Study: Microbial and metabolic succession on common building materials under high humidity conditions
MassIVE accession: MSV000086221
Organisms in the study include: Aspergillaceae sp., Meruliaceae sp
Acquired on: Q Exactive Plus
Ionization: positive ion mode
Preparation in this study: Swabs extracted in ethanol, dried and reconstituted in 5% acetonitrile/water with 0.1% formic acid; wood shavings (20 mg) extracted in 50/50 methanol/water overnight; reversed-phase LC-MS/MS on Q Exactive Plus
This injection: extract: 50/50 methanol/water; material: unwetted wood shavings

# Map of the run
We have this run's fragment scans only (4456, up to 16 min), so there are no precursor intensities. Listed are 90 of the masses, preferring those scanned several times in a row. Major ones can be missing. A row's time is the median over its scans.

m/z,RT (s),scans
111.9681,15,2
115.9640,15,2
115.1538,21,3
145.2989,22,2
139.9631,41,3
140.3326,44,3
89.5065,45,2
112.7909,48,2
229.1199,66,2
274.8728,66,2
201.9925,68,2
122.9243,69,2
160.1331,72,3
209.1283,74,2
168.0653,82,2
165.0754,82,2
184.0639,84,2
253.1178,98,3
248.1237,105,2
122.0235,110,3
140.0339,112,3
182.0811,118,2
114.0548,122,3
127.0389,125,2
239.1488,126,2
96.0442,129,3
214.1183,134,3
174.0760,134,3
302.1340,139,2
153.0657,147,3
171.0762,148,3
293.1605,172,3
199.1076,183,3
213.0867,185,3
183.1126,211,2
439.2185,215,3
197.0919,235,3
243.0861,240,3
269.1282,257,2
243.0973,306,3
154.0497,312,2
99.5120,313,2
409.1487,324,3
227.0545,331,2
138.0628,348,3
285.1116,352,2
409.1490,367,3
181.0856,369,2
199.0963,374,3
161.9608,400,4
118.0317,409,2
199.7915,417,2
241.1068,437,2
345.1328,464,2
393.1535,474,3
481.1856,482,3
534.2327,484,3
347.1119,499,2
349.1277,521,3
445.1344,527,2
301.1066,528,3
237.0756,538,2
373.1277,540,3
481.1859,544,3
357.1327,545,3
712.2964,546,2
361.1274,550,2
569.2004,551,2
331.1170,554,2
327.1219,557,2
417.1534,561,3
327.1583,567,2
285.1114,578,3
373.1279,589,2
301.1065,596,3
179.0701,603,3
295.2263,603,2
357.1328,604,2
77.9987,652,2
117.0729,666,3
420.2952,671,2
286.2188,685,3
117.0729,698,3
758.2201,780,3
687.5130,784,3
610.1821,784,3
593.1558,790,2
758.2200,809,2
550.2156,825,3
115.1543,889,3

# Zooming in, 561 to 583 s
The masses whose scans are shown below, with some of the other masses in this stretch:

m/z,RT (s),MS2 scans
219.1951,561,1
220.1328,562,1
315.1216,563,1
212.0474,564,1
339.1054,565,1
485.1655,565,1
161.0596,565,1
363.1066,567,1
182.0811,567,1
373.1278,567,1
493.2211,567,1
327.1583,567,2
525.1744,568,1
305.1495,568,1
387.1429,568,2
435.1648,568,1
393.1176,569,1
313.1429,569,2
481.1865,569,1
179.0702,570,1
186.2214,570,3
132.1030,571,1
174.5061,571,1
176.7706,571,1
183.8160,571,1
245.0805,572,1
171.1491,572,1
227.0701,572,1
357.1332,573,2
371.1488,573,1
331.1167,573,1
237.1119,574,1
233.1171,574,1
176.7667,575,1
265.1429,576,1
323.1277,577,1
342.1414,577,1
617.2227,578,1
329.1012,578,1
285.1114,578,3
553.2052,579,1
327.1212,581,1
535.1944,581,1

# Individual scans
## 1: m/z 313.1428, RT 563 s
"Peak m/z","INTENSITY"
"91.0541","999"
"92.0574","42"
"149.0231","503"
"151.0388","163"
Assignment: Fragments: 151.0388 C8H7O3+, 149.0231 C8H5O3+, 91.0541 C7H7+. [M+H]+ of C19H20O4: Benzyl butyl phthalate, CCCCOC(=O)c1ccccc1C(=O)OCc1ccccc1, or an isomer much like it. Estimated probability 0.97.
Chance of each structure for C19H20O4 [M+H]+: Benzyl butyl phthalate, CCCCOC(=O)c1ccccc1C(=O)OCc1ccccc1, p=48%; not listed, p=52%

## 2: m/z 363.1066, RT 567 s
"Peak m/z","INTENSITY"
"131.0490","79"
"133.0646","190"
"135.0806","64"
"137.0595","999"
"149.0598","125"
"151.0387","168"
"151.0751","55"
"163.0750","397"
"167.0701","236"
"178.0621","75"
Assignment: Peaks explained: 167.0701 C9H11O3+, 163.0750 C10H11O2+, 151.0387 C8H7O3+, 149.0598 C9H9O2+, 137.0595 C8H9O2+, 133.0646 C9H9O+. Ion formula probably C18H19O8+. Estimated probability 0.65.

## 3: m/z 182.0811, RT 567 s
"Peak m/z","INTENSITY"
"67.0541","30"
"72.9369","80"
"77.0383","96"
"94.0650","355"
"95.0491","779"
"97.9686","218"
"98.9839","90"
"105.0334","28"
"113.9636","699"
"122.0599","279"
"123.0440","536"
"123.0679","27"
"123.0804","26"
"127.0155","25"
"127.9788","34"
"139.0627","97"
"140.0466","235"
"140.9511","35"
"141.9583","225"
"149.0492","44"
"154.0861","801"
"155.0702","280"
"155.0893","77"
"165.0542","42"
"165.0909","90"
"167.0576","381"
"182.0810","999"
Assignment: Neutral losses: HCN to 155.0702, CO to 154.0861, C2H4O2 to 122.0599. Assigned ions: 154.0861 C8H12NO2+, 123.0440 C7H7O2+, 95.0491 C6H7O+, 94.0650 C6H8N+. Likely formula C9H11NO3 ([M+H]+, ion C9H12NO3+). Estimated probability 0.80.

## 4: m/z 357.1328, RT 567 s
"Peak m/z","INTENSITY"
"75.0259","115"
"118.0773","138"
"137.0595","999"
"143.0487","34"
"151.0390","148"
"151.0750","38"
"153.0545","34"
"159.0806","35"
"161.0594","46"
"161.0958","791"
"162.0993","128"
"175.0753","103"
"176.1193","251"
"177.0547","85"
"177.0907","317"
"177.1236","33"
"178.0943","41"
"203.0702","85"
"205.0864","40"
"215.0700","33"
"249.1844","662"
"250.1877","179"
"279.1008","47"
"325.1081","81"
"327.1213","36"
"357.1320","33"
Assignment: Assigned ions: 177.0907 C11H13O2+, 161.0958 C11H13O+, 151.0390 C8H7O3+, 137.0595 C8H9O2+. Ion formula C20H21O6+; adduct and structure open. Estimated probability 0.94.
Chance of each structure: Pluviatilol, COc1cc(C2OCC3C(c4ccc5c(c4)OCO5)OCC23)ccc1O as [M+H]+, p=8%; 6-hydroxypinoresinol, COc1cc(C2OCC3C2COC3(O)c2ccc(O)c(OC)c2)ccc1O as [M+H-H2O]+, p=4%; Balanophonin, COc1cc(C2Oc3c(OC)cc(C=CC=O)cc3C2CO)ccc1O as [M+H]+, p=4%; not listed, p=84%

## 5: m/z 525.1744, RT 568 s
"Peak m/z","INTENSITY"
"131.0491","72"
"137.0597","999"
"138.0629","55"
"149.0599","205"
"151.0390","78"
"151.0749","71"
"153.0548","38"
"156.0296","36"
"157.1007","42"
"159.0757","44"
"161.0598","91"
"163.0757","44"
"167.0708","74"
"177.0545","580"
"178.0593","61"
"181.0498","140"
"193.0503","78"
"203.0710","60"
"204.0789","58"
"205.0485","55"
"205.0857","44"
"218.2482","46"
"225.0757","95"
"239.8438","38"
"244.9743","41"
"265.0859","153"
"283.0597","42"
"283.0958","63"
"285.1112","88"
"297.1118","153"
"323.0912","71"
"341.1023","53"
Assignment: Low-mass fragments fit 167.0708 C9H11O3+. Candidate ion formulas, none certain: C28H29O10+, score 0.48.

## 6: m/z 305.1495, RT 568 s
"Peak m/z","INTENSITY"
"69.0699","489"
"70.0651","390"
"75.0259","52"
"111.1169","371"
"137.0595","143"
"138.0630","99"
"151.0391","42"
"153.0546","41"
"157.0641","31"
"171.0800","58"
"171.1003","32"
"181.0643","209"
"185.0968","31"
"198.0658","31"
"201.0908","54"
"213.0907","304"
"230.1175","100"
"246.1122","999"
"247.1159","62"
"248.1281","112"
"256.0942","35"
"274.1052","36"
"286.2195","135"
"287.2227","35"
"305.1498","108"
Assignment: Neutral losses: C2H5NO2 to 230.1175. Fragment formulas: 246.1122 C14H16NO3+, 70.0651 C4H8N+, 69.0699 C5H9+. Ion formula probably C16H21N2O4+. Estimated probability 0.57.

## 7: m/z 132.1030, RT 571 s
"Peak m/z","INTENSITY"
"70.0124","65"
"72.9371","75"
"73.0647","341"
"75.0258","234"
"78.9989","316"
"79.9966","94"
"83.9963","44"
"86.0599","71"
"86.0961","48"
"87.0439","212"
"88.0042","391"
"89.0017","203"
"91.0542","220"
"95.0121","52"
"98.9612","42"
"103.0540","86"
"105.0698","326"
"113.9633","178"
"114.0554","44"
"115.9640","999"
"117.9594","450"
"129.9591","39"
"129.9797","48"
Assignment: Low-mass fragments fit 87.0439 C4H7O2+, 86.0599 C4H8NO+.

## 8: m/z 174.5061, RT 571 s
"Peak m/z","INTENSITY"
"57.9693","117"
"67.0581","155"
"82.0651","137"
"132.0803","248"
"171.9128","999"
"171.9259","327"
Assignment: Reads as inorganic or metal-containing ion. Estimated probability 0.65.

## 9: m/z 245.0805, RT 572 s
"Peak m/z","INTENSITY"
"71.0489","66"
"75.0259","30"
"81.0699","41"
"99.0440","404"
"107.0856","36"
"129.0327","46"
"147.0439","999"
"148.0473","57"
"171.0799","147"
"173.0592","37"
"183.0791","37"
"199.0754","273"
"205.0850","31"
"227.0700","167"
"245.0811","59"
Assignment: Assigned product ions: 227.0700 C14H11O3+, 199.0754 C13H11O2+, 171.0799 C12H11O+, 147.0439 C9H7O2+, 99.0440 C5H7O2+, 71.0489 C4H7O+. Likely formula C14H12O4 ([M+H]+, ion C14H13O4+). Estimated probability 0.73.

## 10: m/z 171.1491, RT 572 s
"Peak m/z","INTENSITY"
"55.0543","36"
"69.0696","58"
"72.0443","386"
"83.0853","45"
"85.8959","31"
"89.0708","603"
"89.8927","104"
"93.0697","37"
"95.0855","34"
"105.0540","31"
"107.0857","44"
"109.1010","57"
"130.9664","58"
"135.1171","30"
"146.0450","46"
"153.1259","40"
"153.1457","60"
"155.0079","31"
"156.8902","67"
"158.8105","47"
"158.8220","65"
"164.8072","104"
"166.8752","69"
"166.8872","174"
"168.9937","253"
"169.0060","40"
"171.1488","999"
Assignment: Peaks explained: 109.1010 C8H13+, 89.0708 C3H9N2O+, 72.0443 C3H6NO+, 69.0696 C5H9+. Likely formula C9H18N2O ([M+H]+, ion C9H19N2O+). Estimated probability 0.98.

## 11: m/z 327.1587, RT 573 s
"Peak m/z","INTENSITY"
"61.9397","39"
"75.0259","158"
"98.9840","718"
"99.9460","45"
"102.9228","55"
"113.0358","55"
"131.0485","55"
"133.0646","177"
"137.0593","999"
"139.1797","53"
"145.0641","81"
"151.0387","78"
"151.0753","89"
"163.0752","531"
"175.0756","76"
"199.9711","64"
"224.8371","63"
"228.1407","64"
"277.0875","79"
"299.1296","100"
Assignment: Ion formula C20H23O4+; adduct and structure open. Estimated probability 1.00.

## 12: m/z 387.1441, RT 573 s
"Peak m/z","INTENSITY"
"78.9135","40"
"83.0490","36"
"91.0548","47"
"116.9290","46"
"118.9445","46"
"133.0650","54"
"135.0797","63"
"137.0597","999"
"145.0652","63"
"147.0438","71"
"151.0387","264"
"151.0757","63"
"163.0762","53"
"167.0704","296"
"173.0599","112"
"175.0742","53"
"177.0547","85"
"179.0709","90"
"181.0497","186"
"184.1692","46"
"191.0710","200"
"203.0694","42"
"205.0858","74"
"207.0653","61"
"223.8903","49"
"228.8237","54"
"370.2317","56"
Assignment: Assigned ions: 167.0704 C9H11O3+, 151.0387 C8H7O3+, 137.0597 C8H9O2+. Ion formula C21H23O7+; adduct and structure open. Estimated probability 1.00.

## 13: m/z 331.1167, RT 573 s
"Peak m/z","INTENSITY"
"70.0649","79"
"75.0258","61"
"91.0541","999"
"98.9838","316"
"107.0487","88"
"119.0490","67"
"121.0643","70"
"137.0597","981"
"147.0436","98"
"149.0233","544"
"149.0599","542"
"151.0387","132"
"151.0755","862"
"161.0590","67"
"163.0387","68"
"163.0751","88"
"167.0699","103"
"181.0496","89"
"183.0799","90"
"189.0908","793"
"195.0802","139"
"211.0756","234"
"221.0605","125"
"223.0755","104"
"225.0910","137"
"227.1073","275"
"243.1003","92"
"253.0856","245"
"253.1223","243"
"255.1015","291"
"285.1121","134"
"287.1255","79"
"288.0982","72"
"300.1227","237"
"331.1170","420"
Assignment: Fragments: 189.0908 C12H13O2+, 151.0755 C9H11O2+, 149.0599 C9H9O2+, 149.0233 C8H5O3+, 137.0597 C8H9O2+, 91.0541 C7H7+. Likely formula C18H18O6 ([M+H]+, ion C18H19O6+). Estimated probability 0.93.
Chance of each structure for C18H18O6 [M+H]+: 3,4-bis(4-hydroxy-3-methoxyphenyl)oxolan-2-one, COc1cc(C2COC(=O)C2c2ccc(O)c(OC)c2)ccc1O, p=11%; Ficusal, COc1cc(C2Oc3c(OC)cc(C=O)cc3C2CO)ccc1O, p=7%; COc1cc(O)cc(C2Oc3c(OC)cc(C=O)cc3C2CO)c1, p=5%; not listed, p=77%

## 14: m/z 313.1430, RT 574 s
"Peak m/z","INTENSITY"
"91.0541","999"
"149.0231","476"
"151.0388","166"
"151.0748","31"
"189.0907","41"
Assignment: Peaks explained: 189.0907 C12H13O2+, 151.0388 C8H7O3+, 149.0231 C8H5O3+, 91.0541 C7H7+. [M+H]+ of C19H20O4: Benzyl butyl phthalate, CCCCOC(=O)c1ccccc1C(=O)OCc1ccccc1, or an isomer much like it. Estimated probability 0.96.
Chance of each structure for C19H20O4 [M+H]+: Benzyl butyl phthalate, CCCCOC(=O)c1ccccc1C(=O)OCc1ccccc1, p=47%; not listed, p=53%

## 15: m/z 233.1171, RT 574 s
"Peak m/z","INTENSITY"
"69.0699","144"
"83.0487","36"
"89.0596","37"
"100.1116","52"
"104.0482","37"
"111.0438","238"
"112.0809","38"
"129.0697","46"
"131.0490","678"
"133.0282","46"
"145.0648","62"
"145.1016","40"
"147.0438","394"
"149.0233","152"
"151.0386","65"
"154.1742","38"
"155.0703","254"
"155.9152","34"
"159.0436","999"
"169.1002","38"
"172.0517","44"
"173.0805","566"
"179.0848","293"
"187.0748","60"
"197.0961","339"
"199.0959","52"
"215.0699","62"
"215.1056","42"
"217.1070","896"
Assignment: Fragments: 159.0436 C10H7O2+, 131.0490 C9H7O+. Likely formula C14H16O3 ([M+H]+, ion C14H17O3+). Estimated probability 0.93.

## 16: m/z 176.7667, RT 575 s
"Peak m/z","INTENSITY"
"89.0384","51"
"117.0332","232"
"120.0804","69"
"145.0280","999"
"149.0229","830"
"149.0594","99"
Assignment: Unknown.

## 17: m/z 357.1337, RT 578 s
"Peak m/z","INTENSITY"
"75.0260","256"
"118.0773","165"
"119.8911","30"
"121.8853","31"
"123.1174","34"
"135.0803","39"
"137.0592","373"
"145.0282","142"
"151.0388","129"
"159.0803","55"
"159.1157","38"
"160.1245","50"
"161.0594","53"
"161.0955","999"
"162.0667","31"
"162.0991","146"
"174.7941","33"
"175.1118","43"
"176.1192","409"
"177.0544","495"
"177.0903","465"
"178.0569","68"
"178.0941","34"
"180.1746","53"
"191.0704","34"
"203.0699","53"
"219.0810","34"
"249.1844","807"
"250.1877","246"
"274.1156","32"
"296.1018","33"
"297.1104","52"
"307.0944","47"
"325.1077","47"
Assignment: Assigned product ions: 177.0903 C11H13O2+, 177.0544 C10H9O3+, 161.0955 C11H13O+, 151.0388 C8H7O3+, 145.0282 C9H5O2+, 137.0592 C8H9O2+. Ion formula C20H21O6+; adduct and structure open. Estimated probability 0.94.
Chance of each structure: Pluviatilol, COc1cc(C2OCC3C(c4ccc5c(c4)OCO5)OCC23)ccc1O as [M+H]+, p=8%; 6-hydroxypinoresinol, COc1cc(C2OCC3C2COC3(O)c2ccc(O)c(OC)c2)ccc1O as [M+H-H2O]+, p=4%; Balanophonin, COc1cc(C2Oc3c(OC)cc(C=CC=O)cc3C2CO)ccc1O as [M+H]+, p=4%; not listed, p=84%

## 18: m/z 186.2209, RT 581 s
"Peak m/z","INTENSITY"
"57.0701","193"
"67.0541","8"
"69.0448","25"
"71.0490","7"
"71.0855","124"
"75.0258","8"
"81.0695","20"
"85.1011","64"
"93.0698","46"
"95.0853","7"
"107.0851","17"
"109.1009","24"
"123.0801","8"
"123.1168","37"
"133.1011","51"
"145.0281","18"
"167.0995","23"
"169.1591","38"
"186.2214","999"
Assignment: Fragments: 85.1011 C6H13+, 71.0855 C5H11+, 57.0701 C4H9+. Ion formula C12H28N+; adduct and structure open. Estimated probability 1.00. Class: Organonitrogen compounds.

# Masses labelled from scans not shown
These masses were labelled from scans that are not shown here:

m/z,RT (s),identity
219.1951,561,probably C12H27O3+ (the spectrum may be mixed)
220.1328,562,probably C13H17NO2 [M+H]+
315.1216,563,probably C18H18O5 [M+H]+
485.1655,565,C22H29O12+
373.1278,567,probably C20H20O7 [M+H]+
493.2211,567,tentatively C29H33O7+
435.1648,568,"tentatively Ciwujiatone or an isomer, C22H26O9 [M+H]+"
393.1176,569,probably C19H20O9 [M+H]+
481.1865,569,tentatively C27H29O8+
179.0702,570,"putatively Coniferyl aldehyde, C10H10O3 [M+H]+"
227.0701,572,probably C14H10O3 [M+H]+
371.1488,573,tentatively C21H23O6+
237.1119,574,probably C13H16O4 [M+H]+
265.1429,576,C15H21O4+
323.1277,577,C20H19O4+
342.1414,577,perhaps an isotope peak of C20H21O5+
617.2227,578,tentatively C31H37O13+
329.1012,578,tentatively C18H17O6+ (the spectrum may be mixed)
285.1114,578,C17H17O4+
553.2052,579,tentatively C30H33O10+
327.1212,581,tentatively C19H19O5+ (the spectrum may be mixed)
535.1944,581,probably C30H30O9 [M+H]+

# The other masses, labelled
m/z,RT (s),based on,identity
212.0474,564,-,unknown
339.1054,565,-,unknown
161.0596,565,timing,probably [M+H-H2O]+ of the molecule that gives 179.0702 (putatively Coniferyl aldehyde)
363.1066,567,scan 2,tentatively C18H19O8+
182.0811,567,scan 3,probably C9H11NO3 [M+H]+
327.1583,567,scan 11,C20H23O4+
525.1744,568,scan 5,unknown
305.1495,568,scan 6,tentatively C16H21N2O4+
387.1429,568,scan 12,C21H23O7+
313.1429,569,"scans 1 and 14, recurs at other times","Benzyl butyl phthalate or an isomer, C19H20O4 [M+H]+, usually a lab contaminant (perhaps background, or a peak's tail)"
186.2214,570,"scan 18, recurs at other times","C12H28N+ (perhaps background, or a peak's tail)"
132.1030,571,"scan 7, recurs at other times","unknown (perhaps background, or a peak's tail)"
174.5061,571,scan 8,probably an inorganic or metal-containing ion
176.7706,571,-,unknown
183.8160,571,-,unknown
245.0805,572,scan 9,probably C14H12O4 [M+H]+
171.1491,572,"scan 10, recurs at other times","probably C9H18N2O [M+H]+ (perhaps background, or a peak's tail)"
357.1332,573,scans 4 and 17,C20H21O6+
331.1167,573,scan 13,probably C18H18O6 [M+H]+
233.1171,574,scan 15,probably C14H16O3 [M+H]+
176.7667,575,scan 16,unknown

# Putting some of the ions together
- At 570 s, 2 masses probably come from one molecule, putatively Coniferyl aldehyde (C10H10O3): 179.0702 [M+H]+ and 161.0596 [M+H-H2O]+.